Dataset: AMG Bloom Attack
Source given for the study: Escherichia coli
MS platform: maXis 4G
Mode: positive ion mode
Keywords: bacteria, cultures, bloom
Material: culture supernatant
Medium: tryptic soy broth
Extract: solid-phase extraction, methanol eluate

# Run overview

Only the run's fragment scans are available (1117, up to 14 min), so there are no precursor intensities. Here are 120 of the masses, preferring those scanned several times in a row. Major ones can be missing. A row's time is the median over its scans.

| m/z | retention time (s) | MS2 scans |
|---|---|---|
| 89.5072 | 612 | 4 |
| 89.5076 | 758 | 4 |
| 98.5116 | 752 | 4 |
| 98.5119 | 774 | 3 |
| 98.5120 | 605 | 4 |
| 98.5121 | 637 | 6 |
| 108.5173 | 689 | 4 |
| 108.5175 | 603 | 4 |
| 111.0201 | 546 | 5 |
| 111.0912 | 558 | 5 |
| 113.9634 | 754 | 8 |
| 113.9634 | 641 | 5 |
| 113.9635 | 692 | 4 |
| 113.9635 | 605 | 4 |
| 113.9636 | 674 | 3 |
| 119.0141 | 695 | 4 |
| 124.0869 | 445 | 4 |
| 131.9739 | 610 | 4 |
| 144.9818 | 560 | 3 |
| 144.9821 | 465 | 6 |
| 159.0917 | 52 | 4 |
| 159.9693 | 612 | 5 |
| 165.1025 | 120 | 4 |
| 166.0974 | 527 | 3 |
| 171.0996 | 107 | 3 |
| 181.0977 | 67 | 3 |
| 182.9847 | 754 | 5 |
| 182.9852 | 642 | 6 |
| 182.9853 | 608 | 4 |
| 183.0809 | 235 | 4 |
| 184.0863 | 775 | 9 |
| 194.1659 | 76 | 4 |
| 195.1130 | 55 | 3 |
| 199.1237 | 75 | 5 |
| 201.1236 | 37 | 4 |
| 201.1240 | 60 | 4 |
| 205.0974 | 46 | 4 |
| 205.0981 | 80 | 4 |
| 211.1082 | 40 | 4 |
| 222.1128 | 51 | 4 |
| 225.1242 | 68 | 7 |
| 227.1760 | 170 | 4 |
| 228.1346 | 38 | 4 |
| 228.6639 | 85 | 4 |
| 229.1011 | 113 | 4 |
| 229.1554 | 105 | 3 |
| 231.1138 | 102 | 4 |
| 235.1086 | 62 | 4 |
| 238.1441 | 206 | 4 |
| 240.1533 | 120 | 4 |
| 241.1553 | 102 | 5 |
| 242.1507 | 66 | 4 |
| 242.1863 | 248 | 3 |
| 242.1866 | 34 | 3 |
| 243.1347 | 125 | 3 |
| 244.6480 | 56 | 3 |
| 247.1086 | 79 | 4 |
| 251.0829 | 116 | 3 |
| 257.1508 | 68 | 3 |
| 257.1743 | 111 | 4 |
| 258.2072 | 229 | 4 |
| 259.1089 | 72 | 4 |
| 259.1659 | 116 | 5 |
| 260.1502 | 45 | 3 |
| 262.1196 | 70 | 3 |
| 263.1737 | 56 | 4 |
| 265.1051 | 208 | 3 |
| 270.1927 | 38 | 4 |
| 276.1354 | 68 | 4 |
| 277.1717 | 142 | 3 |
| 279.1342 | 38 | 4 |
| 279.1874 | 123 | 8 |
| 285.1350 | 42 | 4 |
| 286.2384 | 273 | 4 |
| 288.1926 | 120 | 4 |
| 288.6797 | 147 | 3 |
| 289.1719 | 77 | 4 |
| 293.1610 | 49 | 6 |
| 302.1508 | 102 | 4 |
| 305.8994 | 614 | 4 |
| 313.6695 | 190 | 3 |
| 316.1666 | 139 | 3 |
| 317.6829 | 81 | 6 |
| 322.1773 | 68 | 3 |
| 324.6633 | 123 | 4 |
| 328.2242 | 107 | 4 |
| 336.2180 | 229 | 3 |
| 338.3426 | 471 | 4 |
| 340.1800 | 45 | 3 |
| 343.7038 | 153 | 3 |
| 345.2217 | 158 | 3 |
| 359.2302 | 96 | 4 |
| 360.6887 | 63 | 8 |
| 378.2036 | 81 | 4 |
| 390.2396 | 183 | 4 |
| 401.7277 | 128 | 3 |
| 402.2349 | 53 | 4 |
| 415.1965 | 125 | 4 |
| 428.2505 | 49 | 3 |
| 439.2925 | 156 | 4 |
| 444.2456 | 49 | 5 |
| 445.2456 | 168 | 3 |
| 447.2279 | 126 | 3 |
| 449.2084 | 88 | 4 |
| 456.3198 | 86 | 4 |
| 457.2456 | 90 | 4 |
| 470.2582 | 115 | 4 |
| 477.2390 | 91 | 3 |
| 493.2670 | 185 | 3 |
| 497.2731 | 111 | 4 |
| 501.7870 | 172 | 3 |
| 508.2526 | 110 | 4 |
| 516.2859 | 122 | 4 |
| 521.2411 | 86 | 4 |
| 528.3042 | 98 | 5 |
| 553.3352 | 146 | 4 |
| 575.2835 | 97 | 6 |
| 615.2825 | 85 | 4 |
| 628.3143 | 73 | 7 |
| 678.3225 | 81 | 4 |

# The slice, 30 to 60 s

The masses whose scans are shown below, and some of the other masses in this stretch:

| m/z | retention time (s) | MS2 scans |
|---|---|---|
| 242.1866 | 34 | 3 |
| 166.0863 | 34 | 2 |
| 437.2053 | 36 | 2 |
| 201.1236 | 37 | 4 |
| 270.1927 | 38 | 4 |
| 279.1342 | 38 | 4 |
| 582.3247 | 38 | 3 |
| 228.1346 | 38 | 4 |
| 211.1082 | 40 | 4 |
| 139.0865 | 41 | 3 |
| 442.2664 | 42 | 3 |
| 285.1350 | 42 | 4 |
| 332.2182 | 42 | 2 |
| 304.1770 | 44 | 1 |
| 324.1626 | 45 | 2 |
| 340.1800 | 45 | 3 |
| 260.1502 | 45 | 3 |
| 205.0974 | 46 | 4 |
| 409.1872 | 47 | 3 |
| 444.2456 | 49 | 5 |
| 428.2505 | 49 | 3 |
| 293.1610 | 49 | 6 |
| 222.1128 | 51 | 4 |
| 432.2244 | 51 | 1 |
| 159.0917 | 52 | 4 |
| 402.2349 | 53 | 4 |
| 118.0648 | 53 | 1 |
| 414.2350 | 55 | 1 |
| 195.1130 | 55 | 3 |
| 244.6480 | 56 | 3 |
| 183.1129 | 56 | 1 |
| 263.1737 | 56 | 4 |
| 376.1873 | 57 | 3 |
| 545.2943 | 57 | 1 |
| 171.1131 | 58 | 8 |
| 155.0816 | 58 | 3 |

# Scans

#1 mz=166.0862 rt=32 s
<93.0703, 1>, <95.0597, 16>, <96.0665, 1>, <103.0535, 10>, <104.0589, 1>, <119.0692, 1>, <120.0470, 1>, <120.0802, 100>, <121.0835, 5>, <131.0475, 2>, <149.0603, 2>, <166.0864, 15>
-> Ion formula C9H12NO2+; adduct and structure open. Confidence 1.00.
Peaks:
  m/z 166.0864 C9H12NO2+ precursor
  m/z 120.0802 C8H10N+ (loss of CH2O2)
  m/z 103.0535 C8H7+ (loss of CH5NO2)

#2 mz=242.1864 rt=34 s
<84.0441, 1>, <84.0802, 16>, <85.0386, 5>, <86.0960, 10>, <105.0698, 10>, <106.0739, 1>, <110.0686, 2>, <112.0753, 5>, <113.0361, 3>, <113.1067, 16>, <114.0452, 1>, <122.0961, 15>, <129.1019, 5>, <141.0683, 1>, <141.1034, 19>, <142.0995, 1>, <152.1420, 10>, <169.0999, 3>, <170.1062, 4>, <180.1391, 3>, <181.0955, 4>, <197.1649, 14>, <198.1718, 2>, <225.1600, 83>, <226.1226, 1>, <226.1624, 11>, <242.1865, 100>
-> Likely formula C12H23N3O2 ([M+H]+, ion C12H24N3O2+). Confidence 0.73.
Peaks:
  m/z 242.1865 C12H24N3O2+ precursor
  m/z 225.1600 C12H21N2O2+ (loss of NH3)
  m/z 197.1649 C11H21N2O+ (loss of CH3NO)
  m/z 152.1420 C10H18N+ (loss of C2H6N2O2)
  m/z 141.1034 C7H13N2O+ (loss of C5H11NO)
  m/z 129.1019 C6H13N2O+ (loss of C6H11NO)
  m/z 122.0961 C8H12N+ (loss of C4H12N2O2)
  m/z 113.1067 C6H13N2+ (loss of C6H11NO2)
  m/z 112.0753 C6H10NO+ (loss of C6H14N2O)
  m/z 105.0698 C8H9+
  m/z 86.0960 C5H12N+ (loss of C7H12N2O2)
  m/z 85.0386 C3H5N2O+ (loss of C9H19NO)
  m/z 84.0802 C5H10N+ (loss of C7H14N2O2)
Candidates for C12H23N3O2 [M+H]+, with the chance of each:
  3-(4-aminobutyl)-6-(2-methylpropyl)piperazine-2,5-dione, CC(C)CC1NC(=O)C(CCCCN)NC1=O (0.40)
  3-(4-aminobutyl)-6-[(2S)-butan-2-yl]piperazine-2,5-dione, CCC(C)C1NC(=O)C(CCCCN)NC1=O (in silico) (0.10)
  something else (0.50)

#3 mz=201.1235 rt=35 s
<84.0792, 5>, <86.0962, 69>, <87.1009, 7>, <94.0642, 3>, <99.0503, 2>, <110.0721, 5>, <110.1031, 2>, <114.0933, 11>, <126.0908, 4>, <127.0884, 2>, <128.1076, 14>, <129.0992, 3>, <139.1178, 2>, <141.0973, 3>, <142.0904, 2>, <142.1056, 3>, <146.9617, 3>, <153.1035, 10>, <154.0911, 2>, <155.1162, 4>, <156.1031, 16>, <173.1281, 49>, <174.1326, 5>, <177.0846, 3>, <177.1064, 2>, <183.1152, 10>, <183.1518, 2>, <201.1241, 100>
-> Likely formula C9H16N2O3 ([M+H]+, ion C9H17N2O3+). Confidence 0.93. Likely class: Carboxylic acids and derivatives.
Peaks:
  m/z 201.1241 C9H17N2O3+ precursor
  m/z 173.1281 C8H17N2O2+ (loss of CO)
  m/z 156.1031 C8H14NO2+ (loss of CH3NO)
  m/z 155.1162 C8H15N2O+ (loss of CH2O2)
  m/z 153.1035 C8H13N2O+ (loss of CH4O2)
  m/z 128.1076 C7H14NO+ (loss of C2H3NO2)
  m/z 126.0908 C7H12NO+ (loss of C2H5NO2)
  m/z 86.0962 C5H12N+ (loss of C4H5NO3)
  m/z 84.0792 C5H10N+ (loss of C4H7NO3)

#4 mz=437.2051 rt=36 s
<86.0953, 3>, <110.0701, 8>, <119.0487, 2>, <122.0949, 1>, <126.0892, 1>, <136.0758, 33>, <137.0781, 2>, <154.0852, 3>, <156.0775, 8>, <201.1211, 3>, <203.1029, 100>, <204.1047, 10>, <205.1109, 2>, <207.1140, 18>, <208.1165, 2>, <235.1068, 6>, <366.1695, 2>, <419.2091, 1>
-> Likely formula C20H28N4O7 ([M+H]+, ion C20H29N4O7+). Confidence 0.94. Likely class: Polypeptides.
Peaks:
  m/z 235.1068 C12H15N2O3+
  m/z 207.1140 C11H15N2O2+
  m/z 203.1029 C8H15N2O4+
  m/z 156.0775 C6H10N3O2+
  m/z 136.0758 C8H10NO+
  m/z 110.0701 C5H8N3+
Candidates for C20H28N4O7 [M+H]+, with the chance of each:
  CC(N)C(=O)NC(Cc1ccc(O)cc1)C(=O)N1CCCC1C(=O)NC(CO)C(=O)O (in silico) (0.21)
  something else (0.79)

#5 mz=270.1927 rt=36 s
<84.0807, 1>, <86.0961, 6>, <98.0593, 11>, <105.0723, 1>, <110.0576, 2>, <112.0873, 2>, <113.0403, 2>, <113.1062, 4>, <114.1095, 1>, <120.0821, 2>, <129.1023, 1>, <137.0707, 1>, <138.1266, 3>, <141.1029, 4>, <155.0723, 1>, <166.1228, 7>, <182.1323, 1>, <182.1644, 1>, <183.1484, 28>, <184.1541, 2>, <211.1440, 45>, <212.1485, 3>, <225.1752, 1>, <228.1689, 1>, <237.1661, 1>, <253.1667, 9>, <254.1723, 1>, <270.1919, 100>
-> Likely formula C12H23N5O2 ([M+H]+, ion C12H24N5O2+). Confidence 0.96. Likely class: Carboxylic acids and derivatives.
Peaks:
  m/z 270.1919 C12H24N5O2+ precursor
  m/z 253.1667 C12H21N4O2+ (loss of NH3)
  m/z 211.1440 C11H19N2O2+ (loss of CH5N3)
  m/z 183.1484 C10H19N2O+ (loss of C2H5N3O)
  m/z 166.1228 C10H16NO+ (loss of C2H8N4O)
  m/z 141.1029 C7H13N2O+ (loss of C5H11N3O)
  m/z 138.1266 C9H16N+ (loss of C3H8N4O2)
  m/z 120.0821 C8H10N+ (loss of C4H14N4O2)
  m/z 113.1062 C6H13N2+ (loss of C6H11N3O2)
  m/z 112.0873 C5H10N3+ (loss of C7H14N2O2)
  m/z 98.0593 C5H8NO+ (loss of C7H16N4O)
  m/z 86.0961 C5H12N+ (loss of C7H12N4O2)
Candidates for C12H23N5O2 [M+H]+, with the chance of each:
  cyclo(L-Leu-Arg), CC(C)CC1NC(=O)C(CCCNC(=N)N)NC1=O (0.44)
  CCC(C)C1NC(=O)C(CCCNC(=N)N)NC1=O (in silico) (0.07)
  something else (0.49)

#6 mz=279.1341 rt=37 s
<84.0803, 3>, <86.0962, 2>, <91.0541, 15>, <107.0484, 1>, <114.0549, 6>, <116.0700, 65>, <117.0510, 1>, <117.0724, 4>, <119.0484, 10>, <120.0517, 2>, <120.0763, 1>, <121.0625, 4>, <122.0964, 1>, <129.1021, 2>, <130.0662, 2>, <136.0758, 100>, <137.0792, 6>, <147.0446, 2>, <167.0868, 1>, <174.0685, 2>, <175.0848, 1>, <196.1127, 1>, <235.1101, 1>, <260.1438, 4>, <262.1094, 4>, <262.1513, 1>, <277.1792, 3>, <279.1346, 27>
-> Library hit: tyrosyl-proline; C14H18N2O4; [M+H]+; C1CCC(C(=O)O)N1C(=O)C(N)Cc1ccc(O)cc1. No standard was run, so an isomer is possible.
Peaks:
  m/z 279.1346 C14H19N2O4+ precursor
  m/z 262.1094 C14H16NO4+ (loss of NH3)
  m/z 147.0446 C9H7O2+ (loss of C5H12N2O2)
  m/z 136.0758 C8H10NO+ tyrosine immonium
  m/z 119.0484 C8H7O+ (loss of C6H12N2O3)
  m/z 116.0700 C5H10NO2+ (loss of C9H9NO2)
  m/z 114.0549 C5H8NO2+ (loss of C9H11NO2)
  m/z 91.0541 C7H7+ benzyl/tropylium
  m/z 86.0962 C5H12N+ (loss of C9H7NO4)
  m/z 84.0803 C5H10N+ (loss of C9H9NO4)

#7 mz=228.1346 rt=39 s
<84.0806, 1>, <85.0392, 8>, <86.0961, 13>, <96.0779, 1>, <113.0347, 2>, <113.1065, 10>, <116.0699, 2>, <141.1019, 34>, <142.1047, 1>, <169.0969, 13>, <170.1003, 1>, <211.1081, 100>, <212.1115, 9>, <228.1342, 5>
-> Likely formula C10H17N3O3 ([M+H]+, ion C10H18N3O3+). Confidence 0.89. Likely class: Carboxylic acids and derivatives.
Peaks:
  m/z 228.1342 C10H18N3O3+ precursor
  m/z 211.1081 C10H15N2O3+ (loss of NH3)
  m/z 169.0969 C8H13N2O2+ (loss of C2H5NO)
  m/z 141.1019 C7H13N2O+ (loss of C3H5NO2)
  m/z 113.1065 C6H13N2+ (loss of C4H5NO3)
  m/z 86.0961 C5H12N+ (loss of C5H6N2O3)
  m/z 85.0392 C3H5N2O+ (loss of C7H13NO2)
Candidates for C10H17N3O3 [M+H]+, with the chance of each:
  Cordycedipeptide A, CCC(C)C1NC(=O)C(CC(N)=O)NC1=O (0.39)
  CC(C)CC1NC(=O)C(CC(N)=O)NC1=O (0.20)
  something else (0.41)

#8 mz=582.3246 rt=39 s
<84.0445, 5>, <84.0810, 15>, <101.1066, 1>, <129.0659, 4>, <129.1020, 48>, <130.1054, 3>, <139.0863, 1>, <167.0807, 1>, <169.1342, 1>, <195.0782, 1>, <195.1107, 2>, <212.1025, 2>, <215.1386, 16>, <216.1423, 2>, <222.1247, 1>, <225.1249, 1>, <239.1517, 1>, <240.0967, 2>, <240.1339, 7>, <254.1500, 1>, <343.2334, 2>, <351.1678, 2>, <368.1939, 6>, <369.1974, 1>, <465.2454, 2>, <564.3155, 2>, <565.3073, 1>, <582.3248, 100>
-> Likely formula C26H43N7O8 ([M+H]+, ion C26H44N7O8+). Confidence 0.99.
Peaks:
  m/z 582.3248 C26H44N7O8+ precursor
  m/z 368.1939 C16H26N5O5+
  m/z 351.1678 C16H23N4O5+
  m/z 343.2334 C16H31N4O4+
  m/z 240.1339 C11H18N3O3+
  m/z 215.1386 C10H19N2O3+
  m/z 212.1025 C9H14N3O3+
  m/z 129.1020 C6H13N2O+
  m/z 129.0659 C5H9N2O2+
  m/z 84.0810 C5H10N+
  m/z 84.0445 C4H6NO+

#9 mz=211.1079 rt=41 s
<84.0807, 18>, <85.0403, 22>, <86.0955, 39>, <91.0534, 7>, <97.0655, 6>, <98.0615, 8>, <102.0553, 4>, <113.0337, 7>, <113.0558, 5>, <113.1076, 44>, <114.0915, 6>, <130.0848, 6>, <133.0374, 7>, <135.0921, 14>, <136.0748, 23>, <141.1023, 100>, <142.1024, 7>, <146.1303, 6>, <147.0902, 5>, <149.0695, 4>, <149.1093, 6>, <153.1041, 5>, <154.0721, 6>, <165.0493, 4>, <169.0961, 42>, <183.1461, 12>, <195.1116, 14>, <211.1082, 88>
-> Appears at about the same time as scan 7, and the two masses fit one molecule, C10H17N3O3, as [M+H]+ there and [M+H-NH3]+ here. So this ion is probably C10H15N2O3+.
Peaks:
  m/z 211.1082 C10H15N2O3+ precursor
  m/z 169.0961 C8H13N2O2+ (loss of C2H2O)
  m/z 149.0695 C8H9N2O+ (loss of C2H6O2)
  m/z 147.0902 C9H11N2+ (loss of CH2O2 + H2O)
  m/z 141.1023 C7H13N2O+ (loss of C3H2O2)
  m/z 136.0748 C8H10NO+ (loss of C2H5NO2)
  m/z 135.0921 C8H11N2+ (loss of C2H4O3)
  m/z 130.0848 C6H12NO2+ (loss of C4H3NO)
  m/z 114.0915 C6H12NO+ (loss of C4H3NO2)
  m/z 113.1076 C6H13N2+ (loss of C4H2O3)
  m/z 113.0337 C4H5N2O2+ (loss of C6H10O)
  m/z 102.0553 C4H8NO2+ (loss of C6H7NO)
  m/z 98.0615 C5H8NO+ (loss of C5H7NO2)
  m/z 97.0655 C6H9O+ (loss of C4H6N2O2)
  m/z 91.0534 C7H7+ (loss of C3H8N2O3)
  m/z 86.0955 C5H12N+ (loss of C5H3NO3)
  m/z 85.0403 C3H5N2O+ (loss of C7H10O2)
  m/z 84.0807 C5H10N+ (loss of C5H5NO3)
Candidates for C10H14N2O3 [M+H]+, with the chance of each:
  1-acetyl-3-(2-methylpropylidene)piperazine-2,5-dione, CC(=O)N1CC(=O)NC(=CC(C)C)C1=O (0.12)
  something else (0.88)

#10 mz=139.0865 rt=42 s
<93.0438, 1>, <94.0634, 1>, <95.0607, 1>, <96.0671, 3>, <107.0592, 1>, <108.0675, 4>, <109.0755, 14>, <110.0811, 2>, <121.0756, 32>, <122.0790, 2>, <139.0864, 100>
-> Likely formula C7H10N2O ([M+H]+, ion C7H11N2O+). Confidence 0.93.
Peaks:
  m/z 139.0864 C7H11N2O+ precursor
  m/z 121.0756 C7H9N2+ (loss of H2O)
  m/z 109.0755 C6H9N2+ (loss of CH2O)
Candidates for C7H10N2O [M+H]+, with the chance of each:
  2-(3-methylpyrazin-2-yl)ethanol, Cc1nccnc1CCO (0.24)
  2-(6-methylpyrazin-2-yl)ethanol, Cc1cncc(CCO)n1 (0.21)
  2-(5-methylpyrazin-2-yl)ethanol, Cc1cnc(CCO)cn1 (0.05)
  3-(2-methyl-1H-imidazol-5-yl)prop-2-en-1-ol, Cc1ncc(C=CCO)[nH]1 (0.03)
  something else (0.47)

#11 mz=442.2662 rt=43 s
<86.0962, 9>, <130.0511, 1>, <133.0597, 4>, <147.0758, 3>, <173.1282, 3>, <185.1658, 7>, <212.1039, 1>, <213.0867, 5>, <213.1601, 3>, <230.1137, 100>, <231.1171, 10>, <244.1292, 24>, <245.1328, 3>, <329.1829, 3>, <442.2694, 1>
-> Likely formula C20H35N5O6 ([M+H]+, ion C20H36N5O6+). Confidence 0.98.
Peaks:
  m/z 442.2694 C20H36N5O6+ precursor
  m/z 244.1292 C10H18N3O4+ (loss of C10H18N2O2)
  m/z 230.1137 C9H16N3O4+
  m/z 213.0867 C9H13N2O4+
  m/z 185.1658 C10H21N2O+
  m/z 86.0962 C5H12N+
Candidates for C20H35N5O6 [M+H]+, with the chance of each:
  CCC(C)C(N)C(=O)NC(C(=O)N1CCCC1C(=O)NC(CC(N)=O)C(=O)O)C(C)C (in silico) (0.08)
  CC(C)CC(N)C(=O)NC(C(=O)N1CCCC1C(=O)NC(CC(N)=O)C(=O)O)C(C)C (in silico) (0.04)
  something else (0.88)

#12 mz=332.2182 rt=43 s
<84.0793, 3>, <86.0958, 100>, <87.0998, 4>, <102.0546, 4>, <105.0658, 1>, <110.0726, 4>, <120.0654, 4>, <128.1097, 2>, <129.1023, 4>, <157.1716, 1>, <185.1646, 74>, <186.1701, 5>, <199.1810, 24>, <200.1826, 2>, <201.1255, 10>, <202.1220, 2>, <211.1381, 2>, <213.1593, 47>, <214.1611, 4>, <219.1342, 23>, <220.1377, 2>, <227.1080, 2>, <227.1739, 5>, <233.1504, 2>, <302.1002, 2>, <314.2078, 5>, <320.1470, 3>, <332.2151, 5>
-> Likely formula C15H29N3O5 ([M+H]+, ion C15H30N3O5+). Confidence 0.96.
Peaks:
  m/z 332.2151 C15H30N3O5+ precursor
  m/z 314.2078 C15H28N3O4+ (loss of H2O)
  m/z 227.1739 C12H23N2O2+ (loss of C3H7NO3)
  m/z 219.1342 C9H19N2O4+ (loss of C6H11NO)
  m/z 213.1593 C11H21N2O2+ (loss of C4H9NO3)
  m/z 199.1810 C11H23N2O+ (loss of C4H7NO4)
  m/z 185.1646 C10H21N2O+ (loss of C5H9NO4)
  m/z 129.1023 C6H13N2O+
  m/z 120.0654 C4H10NO3+
  m/z 86.0958 C5H12N+
Candidates for C15H29N3O5 [M+H]+, with the chance of each:
  Leu-Val-Thr, CC(C)CC(N)C(=O)NC(C(=O)NC(C(=O)O)C(C)O)C(C)C (0.09)
  Val-Leu-Thr, CC(C)CC(NC(=O)C(N)C(C)C)C(=O)NC(C(=O)O)C(C)O (0.05)
  Ile-Val-Thr, CCC(C)C(N)C(=O)NC(C(=O)NC(C(=O)O)C(C)O)C(C)C (0.04)
  something else (0.82)

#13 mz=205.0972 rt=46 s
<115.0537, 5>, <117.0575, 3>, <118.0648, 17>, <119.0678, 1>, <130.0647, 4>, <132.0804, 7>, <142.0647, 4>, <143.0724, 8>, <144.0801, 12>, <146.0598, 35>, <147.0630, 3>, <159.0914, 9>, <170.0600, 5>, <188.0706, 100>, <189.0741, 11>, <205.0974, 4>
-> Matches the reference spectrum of Tryptophan. Formula C11H12N2O2, ion [M+H]+, structure NC(Cc1c[nH]c2ccccc12)C(=O)O. Could also be O=C(O)CNCc1c[nH]c2ccccc12. Class: Organoheterocyclic compounds / Indoles and derivatives.
Peaks:
  m/z 205.0974 C11H13N2O2+ precursor
  m/z 188.0706 C11H10NO2+ (loss of NH3)
  m/z 170.0600 C11H8NO+ (loss of H2O + NH3)
  m/z 159.0914 C10H11N2+ (loss of CH2O2)
  m/z 146.0598 C9H8NO+ (loss of C2H5NO)
  m/z 144.0801 C10H10N+ (loss of CH3NO2)
  m/z 142.0647 C10H8N+ (loss of CH5NO2)
  m/z 132.0804 C9H10N+ (loss of C2H3NO2)
  m/z 130.0647 C9H8N+ (loss of C2H5NO2)
  m/z 118.0648 C8H8N+ (loss of C3H5NO2)
  m/z 115.0537 C9H7+ (loss of C2H6N2O2)

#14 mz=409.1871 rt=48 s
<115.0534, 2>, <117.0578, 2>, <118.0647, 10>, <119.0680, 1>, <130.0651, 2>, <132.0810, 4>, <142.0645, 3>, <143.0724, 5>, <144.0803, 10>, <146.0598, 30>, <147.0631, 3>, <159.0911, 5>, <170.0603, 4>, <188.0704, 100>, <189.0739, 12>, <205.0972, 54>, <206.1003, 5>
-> Appears at about the same time as scan 13, and the two masses fit one molecule, C11H12N2O2, as [M+H]+ there and [2M+H]+ here. The ion is then C22H25N4O4+.
Peaks:
  m/z 205.0972 C11H13N2O2+
  m/z 188.0704 C11H10NO2+
  m/z 159.0911 C10H11N2+
  m/z 146.0598 C9H8NO+
  m/z 144.0803 C10H10N+
  m/z 132.0810 C9H10N+
  m/z 118.0647 C8H8N+

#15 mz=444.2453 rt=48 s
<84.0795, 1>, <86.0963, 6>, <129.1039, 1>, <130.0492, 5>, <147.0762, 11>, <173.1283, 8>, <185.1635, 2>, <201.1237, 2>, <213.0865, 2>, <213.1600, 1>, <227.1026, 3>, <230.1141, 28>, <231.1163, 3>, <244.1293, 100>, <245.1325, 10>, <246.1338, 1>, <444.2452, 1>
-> Likely formula C19H33N5O7 ([M+H]+, ion C19H34N5O7+). Confidence 0.97.
Peaks:
  m/z 444.2452 C19H34N5O7+ precursor
  m/z 244.1293 C10H18N3O4+
  m/z 230.1141 C9H16N3O4+
  m/z 173.1283 C8H17N2O2+
  m/z 147.0762 C5H11N2O3+
  m/z 130.0492 C5H8NO3+
  m/z 86.0963 C5H12N+
Candidates for C19H33N5O7 [M+H]+, with the chance of each:
  CCC(C)C(NC(=O)C(N)CO)C(=O)N1CCCC1C(=O)NC(CCC(N)=O)C(=O)O (in silico) (0.13)
  CC(C)CC(NC(=O)C(N)CO)C(=O)N1CCCC1C(=O)NC(CCC(N)=O)C(=O)O (in silico) (0.06)
  something else (0.81)

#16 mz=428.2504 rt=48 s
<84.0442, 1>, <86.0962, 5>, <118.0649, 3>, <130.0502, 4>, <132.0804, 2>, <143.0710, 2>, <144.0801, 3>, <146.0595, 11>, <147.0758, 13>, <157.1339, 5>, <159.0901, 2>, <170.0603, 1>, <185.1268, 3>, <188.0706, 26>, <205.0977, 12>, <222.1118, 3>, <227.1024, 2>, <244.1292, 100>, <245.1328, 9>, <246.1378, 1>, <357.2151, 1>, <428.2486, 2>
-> Likely formula C19H33N5O6 ([M+H]+, ion C19H34N5O6+). Confidence 0.97. Likely class: Polypeptides.
Peaks:
  m/z 428.2486 C19H34N5O6+ precursor
  m/z 244.1292 C10H18N3O4+ (loss of C9H16N2O2)
  m/z 205.0977 C11H13N2O2+
  m/z 188.0706 C11H10NO2+
  m/z 157.1339 C8H17N2O+
  m/z 147.0758 C5H11N2O3+
  m/z 146.0595 C9H8NO+
  m/z 130.0502 C5H8NO3+
  m/z 86.0962 C5H12N+
Candidates for C19H33N5O6 [M+H]+, with the chance of each:
  CC(C)CC(NC(=O)C(C)N)C(=O)N1CCCC1C(=O)NC(CCC(N)=O)C(=O)O (in silico) (0.13)
  CCC(C)C(NC(=O)C(C)N)C(=O)N1CCCC1C(=O)NC(CCC(N)=O)C(=O)O (in silico) (0.08)
  something else (0.79)

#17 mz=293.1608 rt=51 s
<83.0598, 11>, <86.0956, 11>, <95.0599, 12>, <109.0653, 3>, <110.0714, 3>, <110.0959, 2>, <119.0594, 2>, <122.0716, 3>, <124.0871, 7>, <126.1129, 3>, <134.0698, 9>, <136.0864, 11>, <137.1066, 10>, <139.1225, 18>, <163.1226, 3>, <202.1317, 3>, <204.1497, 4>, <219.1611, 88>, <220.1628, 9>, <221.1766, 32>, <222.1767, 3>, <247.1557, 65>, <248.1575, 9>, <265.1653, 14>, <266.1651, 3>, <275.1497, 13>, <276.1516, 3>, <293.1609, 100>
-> Ion formula C14H21N4O3+; adduct and structure open. Confidence 0.99. Likely class: Carboxylic acids and derivatives.
Peaks:
  m/z 293.1609 C14H21N4O3+ precursor
  m/z 275.1497 C14H19N4O2+ (loss of H2O)
  m/z 265.1653 C13H21N4O2+ (loss of CO)
  m/z 247.1557 C13H19N4O+ (loss of CH2O2)
  m/z 221.1766 C12H21N4+ (loss of C2O3)
  m/z 219.1611 C12H19N4+ (loss of C2H2O3)
  m/z 204.1497 C12H18N3+ (loss of C2H3NO3)
  m/z 139.1225 C8H15N2+ (loss of C6H6N2O3)
  m/z 137.1066 C8H13N2+ (loss of C6H8N2O3)
  m/z 136.0864 C7H10N3+ (loss of C7H11NO3)
  m/z 134.0698 C7H8N3+ (loss of C7H13NO3)
  m/z 124.0871 C6H10N3+ (loss of C8H11NO3)
  m/z 95.0599 C5H7N2+ (loss of C9H14N2O3)
  m/z 86.0956 C5H12N+
  m/z 83.0598 C4H7N2+
Candidates for C14H20N4O3 [M+H]+, with the chance of each:
  CC(C)CC1NC=CN(C(Cc2cnc[nH]2)C(=O)O)C1=O (in silico) (0.10)
  something else (0.90)

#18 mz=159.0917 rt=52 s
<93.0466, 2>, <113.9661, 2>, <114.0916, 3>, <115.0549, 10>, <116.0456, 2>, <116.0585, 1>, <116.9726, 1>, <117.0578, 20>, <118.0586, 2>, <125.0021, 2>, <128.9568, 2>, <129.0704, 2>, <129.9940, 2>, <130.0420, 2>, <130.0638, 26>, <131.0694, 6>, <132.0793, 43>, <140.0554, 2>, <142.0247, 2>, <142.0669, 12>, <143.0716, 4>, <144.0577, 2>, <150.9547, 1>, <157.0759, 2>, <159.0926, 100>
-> Likely formula C10H10N2 ([M+H]+, ion C10H11N2+). Confidence 0.94.
Peaks:
  m/z 159.0926 C10H11N2+ precursor
  m/z 132.0793 C9H10N+ (loss of HCN)
  m/z 130.0638 C9H8N+ (loss of CH3N)
  m/z 115.0549 C9H7+ (loss of CH4N2)
Candidates for C10H10N2 [M+H]+, with the chance of each:
  1,2,3,4-tetrahydropyrrolo[2,3-b]indole, c1ccc2c3c([nH]c2c1)NCC3 (0.29)
  4-(1H-pyridin-4-ylidene)-1H-pyridine, C1=CC(=C2C=CNC=C2)C=CN1 (0.07)
  3-(aziridin-2-yl)-1H-indole, c1ccc2c(C3CN3)c[nH]c2c1 (0.05)
  1,2,3,4-tetrahydropyrrolo[3,4-b]indole, c1ccc2c3c([nH]c2c1)CNC3 (0.05)
  2-(1H-indol-3-yl)ethanimine, N=CCc1c[nH]c2ccccc12 (0.04)
  something else (0.50)

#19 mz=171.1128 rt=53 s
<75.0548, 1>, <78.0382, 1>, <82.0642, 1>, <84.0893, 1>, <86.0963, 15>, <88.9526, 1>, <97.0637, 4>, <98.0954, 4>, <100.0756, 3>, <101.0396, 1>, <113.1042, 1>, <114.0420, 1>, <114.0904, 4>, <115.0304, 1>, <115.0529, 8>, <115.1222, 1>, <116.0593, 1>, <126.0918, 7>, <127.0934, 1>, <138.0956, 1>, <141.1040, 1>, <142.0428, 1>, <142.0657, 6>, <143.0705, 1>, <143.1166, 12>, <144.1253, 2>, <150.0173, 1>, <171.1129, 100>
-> Likely formula C8H14N2O2 ([M+H]+, ion C8H15N2O2+). Confidence 0.97. Likely class: Carboxylic acids and derivatives.
Peaks:
  m/z 171.1129 C8H15N2O2+ precursor
  m/z 143.1166 C7H15N2O+ (loss of CO)
  m/z 126.0918 C7H12NO+ (loss of CH3NO)
  m/z 115.1222 C6H15N2+ (loss of C2O2)
  m/z 114.0904 C6H12NO+ (loss of C2H3NO)
  m/z 100.0756 C5H10NO+ (loss of C3H5NO)
  m/z 98.0954 C6H12N+ (loss of C2H3NO2)
  m/z 97.0637 C6H9O+ (loss of C2H6N2O)
  m/z 86.0963 C5H12N+ (loss of C3H3NO2)
  m/z 82.0642 C5H8N+ (loss of C3H7NO2)
  m/z 75.0548 C2H7N2O+ (loss of C6H8O)
Candidates for C8H14N2O2 [M+H]+, with the chance of each:
  CCC(C)C1NC(=O)CNC1=O (0.23)
  3-(2-methylpropyl)piperazine-2,5-dione, CC(C)CC1NC(=O)CNC1=O (0.18)
  3,3-diethylpiperazine-2,5-dione, CCC1(CC)NC(=O)CNC1=O (0.08)
  3-butylpiperazine-2,5-dione, CCCCC1NC(=O)CNC1=O (0.05)
  something else (0.46)

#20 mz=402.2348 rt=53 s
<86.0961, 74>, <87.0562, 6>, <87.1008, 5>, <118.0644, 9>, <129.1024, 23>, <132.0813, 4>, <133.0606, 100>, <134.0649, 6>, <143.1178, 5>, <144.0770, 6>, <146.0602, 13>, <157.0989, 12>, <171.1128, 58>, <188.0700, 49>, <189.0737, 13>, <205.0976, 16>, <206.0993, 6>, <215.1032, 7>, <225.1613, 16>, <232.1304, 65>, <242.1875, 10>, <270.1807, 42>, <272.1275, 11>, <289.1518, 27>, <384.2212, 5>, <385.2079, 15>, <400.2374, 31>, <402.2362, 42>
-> Likely formula C17H31N5O6 ([M+H]+, ion C17H32N5O6+). Confidence 0.98. Likely class: Polypeptides.
Peaks:
  m/z 402.2362 C17H32N5O6+ precursor
  m/z 385.2079 C17H29N4O6+ (loss of NH3)
  m/z 384.2212 C17H30N5O5+ (loss of H2O)
  m/z 270.1807 C13H24N3O3+ (loss of C4H8N2O3)
  m/z 225.1613 C12H21N2O2+ (loss of C5H11N3O4)
  m/z 215.1032 C9H15N2O4+ (loss of C8H17N3O2)
  m/z 205.0976 C11H13N2O2+
  m/z 188.0700 C11H10NO2+
  m/z 171.1128 C8H15N2O2+
  m/z 146.0602 C9H8NO+
  m/z 144.0770 C5H10N3O2+
  m/z 143.1178 C7H15N2O+
  m/z 133.0606 C4H9N2O3+
  m/z 132.0813 C9H10N+
  m/z 129.1024 C6H13N2O+
  m/z 118.0644 C8H8N+
  m/z 87.0562 C3H7N2O+
  m/z 86.0961 C5H12N+
Candidates for C17H31N5O6 [M+H]+, with the chance of each:
  CCC(C)C(N)C(=O)NCC(=O)NC(C(=O)NC(CC(N)=O)C(=O)O)C(C)C (in silico) (0.07)
  CC(C)CC(N)C(=O)NCC(=O)NC(C(=O)NC(CC(N)=O)C(=O)O)C(C)C (in silico) (0.05)
  something else (0.88)

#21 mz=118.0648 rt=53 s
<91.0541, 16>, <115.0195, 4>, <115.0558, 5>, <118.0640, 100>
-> Ion formula C8H8N+; adduct and structure open. Confidence 1.00.
Peaks:
  m/z 118.0640 C8H8N+ precursor
  m/z 91.0541 C7H7+ (loss of HCN)

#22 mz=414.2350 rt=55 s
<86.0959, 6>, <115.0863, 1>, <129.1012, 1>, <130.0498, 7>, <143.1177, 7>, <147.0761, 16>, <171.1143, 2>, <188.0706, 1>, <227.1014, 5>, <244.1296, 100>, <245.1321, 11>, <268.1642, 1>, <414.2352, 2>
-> Likely formula C18H31N5O6 ([M+H]+, ion C18H32N5O6+). Confidence 0.99. Likely class: Polypeptides.
Peaks:
  m/z 414.2352 C18H32N5O6+ precursor
  m/z 244.1296 C10H18N3O4+ (loss of C8H14N2O2)
  m/z 227.1014 C10H15N2O4+ (loss of C8H17N3O2)
  m/z 147.0761 C5H11N2O3+
  m/z 143.1177 C7H15N2O+
  m/z 130.0498 C5H8NO3+
  m/z 86.0959 C5H12N+
Candidates for C18H31N5O6 [M+H]+, with the chance of each:
  CCC(C)C(NC(=O)CN)C(=O)N1CCCC1C(=O)NC(CCC(N)=O)C(=O)O (in silico) (0.11)
  CC(C)CC(NC(=O)CN)C(=O)N1CCCC1C(=O)NC(CCC(N)=O)C(=O)O (in silico) (0.05)
  something else (0.84)

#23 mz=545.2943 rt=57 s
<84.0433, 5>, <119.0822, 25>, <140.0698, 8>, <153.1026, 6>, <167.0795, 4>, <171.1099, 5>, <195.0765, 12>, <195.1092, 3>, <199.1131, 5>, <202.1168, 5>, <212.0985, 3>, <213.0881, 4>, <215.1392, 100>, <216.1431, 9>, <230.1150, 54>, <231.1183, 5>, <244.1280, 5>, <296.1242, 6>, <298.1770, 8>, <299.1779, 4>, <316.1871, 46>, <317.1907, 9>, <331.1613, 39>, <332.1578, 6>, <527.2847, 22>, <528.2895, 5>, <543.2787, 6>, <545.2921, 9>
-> Likely formula C23H40N6O9 ([M+H]+, ion C23H41N6O9+). Confidence 0.97. Likely class: Carboxylic acids and derivatives.
Peaks:
  m/z 545.2921 C23H41N6O9+ precursor
  m/z 527.2847 C23H39N6O8+ (loss of H2O)
  m/z 332.1578 C12H22N5O6+
  m/z 331.1613 C13H23N4O6+
  m/z 296.1242 C13H18N3O5+
  m/z 244.1280 C10H18N3O4+
  m/z 215.1392 C10H19N2O3+
  m/z 195.0765 C9H11N2O3+
  m/z 153.1026 C8H13N2O+
  m/z 140.0698 C7H10NO2+
  m/z 119.0822 C4H11N2O2+
  m/z 84.0433 C4H6NO+
Candidates for C23H40N6O9 [M+H]+, with the chance of each:
  CC(C)C(NC(=O)C1CCCN1C(=O)C(NC(=O)C(CCC(N)=O)NC(=O)C(N)C(C)O)C(C)O)C(=O)O (in silico) (0.22)
  something else (0.78)

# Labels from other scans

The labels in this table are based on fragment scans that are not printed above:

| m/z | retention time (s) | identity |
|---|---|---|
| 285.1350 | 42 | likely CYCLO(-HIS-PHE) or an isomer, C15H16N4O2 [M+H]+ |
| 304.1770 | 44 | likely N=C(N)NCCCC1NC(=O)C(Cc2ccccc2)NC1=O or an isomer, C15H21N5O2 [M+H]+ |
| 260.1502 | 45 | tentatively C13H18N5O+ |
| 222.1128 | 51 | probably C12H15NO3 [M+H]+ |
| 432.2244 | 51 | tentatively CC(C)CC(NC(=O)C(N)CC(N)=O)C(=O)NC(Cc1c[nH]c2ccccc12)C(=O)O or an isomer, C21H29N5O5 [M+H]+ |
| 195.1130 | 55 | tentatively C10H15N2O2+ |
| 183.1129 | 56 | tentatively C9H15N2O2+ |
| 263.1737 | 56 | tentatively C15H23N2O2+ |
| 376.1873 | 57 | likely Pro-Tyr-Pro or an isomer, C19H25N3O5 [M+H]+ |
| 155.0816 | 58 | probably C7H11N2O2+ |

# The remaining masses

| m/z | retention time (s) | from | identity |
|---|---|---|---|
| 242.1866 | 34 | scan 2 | probably C12H23N3O2 [M+H]+ |
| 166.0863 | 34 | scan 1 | C9H12NO2+ |
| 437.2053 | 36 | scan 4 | probably C20H28N4O7 [M+H]+ |
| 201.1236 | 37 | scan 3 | probably C9H16N2O3 [M+H]+ |
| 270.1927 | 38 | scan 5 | probably C12H23N5O2 [M+H]+ |
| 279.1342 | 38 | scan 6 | putatively tyrosyl-proline, C14H18N2O4 [M+H]+ |
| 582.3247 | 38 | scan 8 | probably C26H43N7O8 [M+H]+ |
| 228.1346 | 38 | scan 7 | probably C10H17N3O3 [M+H]+ |
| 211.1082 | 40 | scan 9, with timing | probably [M+H-NH3]+ of the molecule that gives 228.1346 (C10H17N3O3) |
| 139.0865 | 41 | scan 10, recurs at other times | probably C7H10N2O [M+H]+ (perhaps background, or a peak's tail) |
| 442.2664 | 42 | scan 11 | probably C20H35N5O6 [M+H]+ |
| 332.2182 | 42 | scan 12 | probably C15H29N3O5 [M+H]+ |
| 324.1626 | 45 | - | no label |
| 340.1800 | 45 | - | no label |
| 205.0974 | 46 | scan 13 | putatively Tryptophan or an isomer, C11H12N2O2 [M+H]+ |
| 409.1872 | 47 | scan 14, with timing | probably [2M+H]+ of the molecule that gives 205.0974 (putatively Tryptophan or an isomer) |
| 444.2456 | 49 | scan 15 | probably C19H33N5O7 [M+H]+ |
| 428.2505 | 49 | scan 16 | probably C19H33N5O6 [M+H]+ |
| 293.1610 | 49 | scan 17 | C14H21N4O3+ |
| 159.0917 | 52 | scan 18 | probably C10H10N2 [M+H]+ |
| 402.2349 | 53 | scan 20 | probably C17H31N5O6 [M+H]+ |
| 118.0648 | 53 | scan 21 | C8H8N+ |
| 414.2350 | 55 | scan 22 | probably C18H31N5O6 [M+H]+ |
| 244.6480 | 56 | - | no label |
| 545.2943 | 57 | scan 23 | probably C23H40N6O9 [M+H]+ |
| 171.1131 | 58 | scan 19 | probably C8H14N2O2 [M+H]+ |

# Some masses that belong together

- At 38 s, 2 masses probably come from one molecule, C10H17N3O3: 228.1346 [M+H]+ and 211.1082 [M+H-NH3]+.
- At 46 s, 2 masses probably come from one molecule, putatively Tryptophan or an isomer (C11H12N2O2): 205.0974 [M+H]+ and 409.1872 [2M+H]+.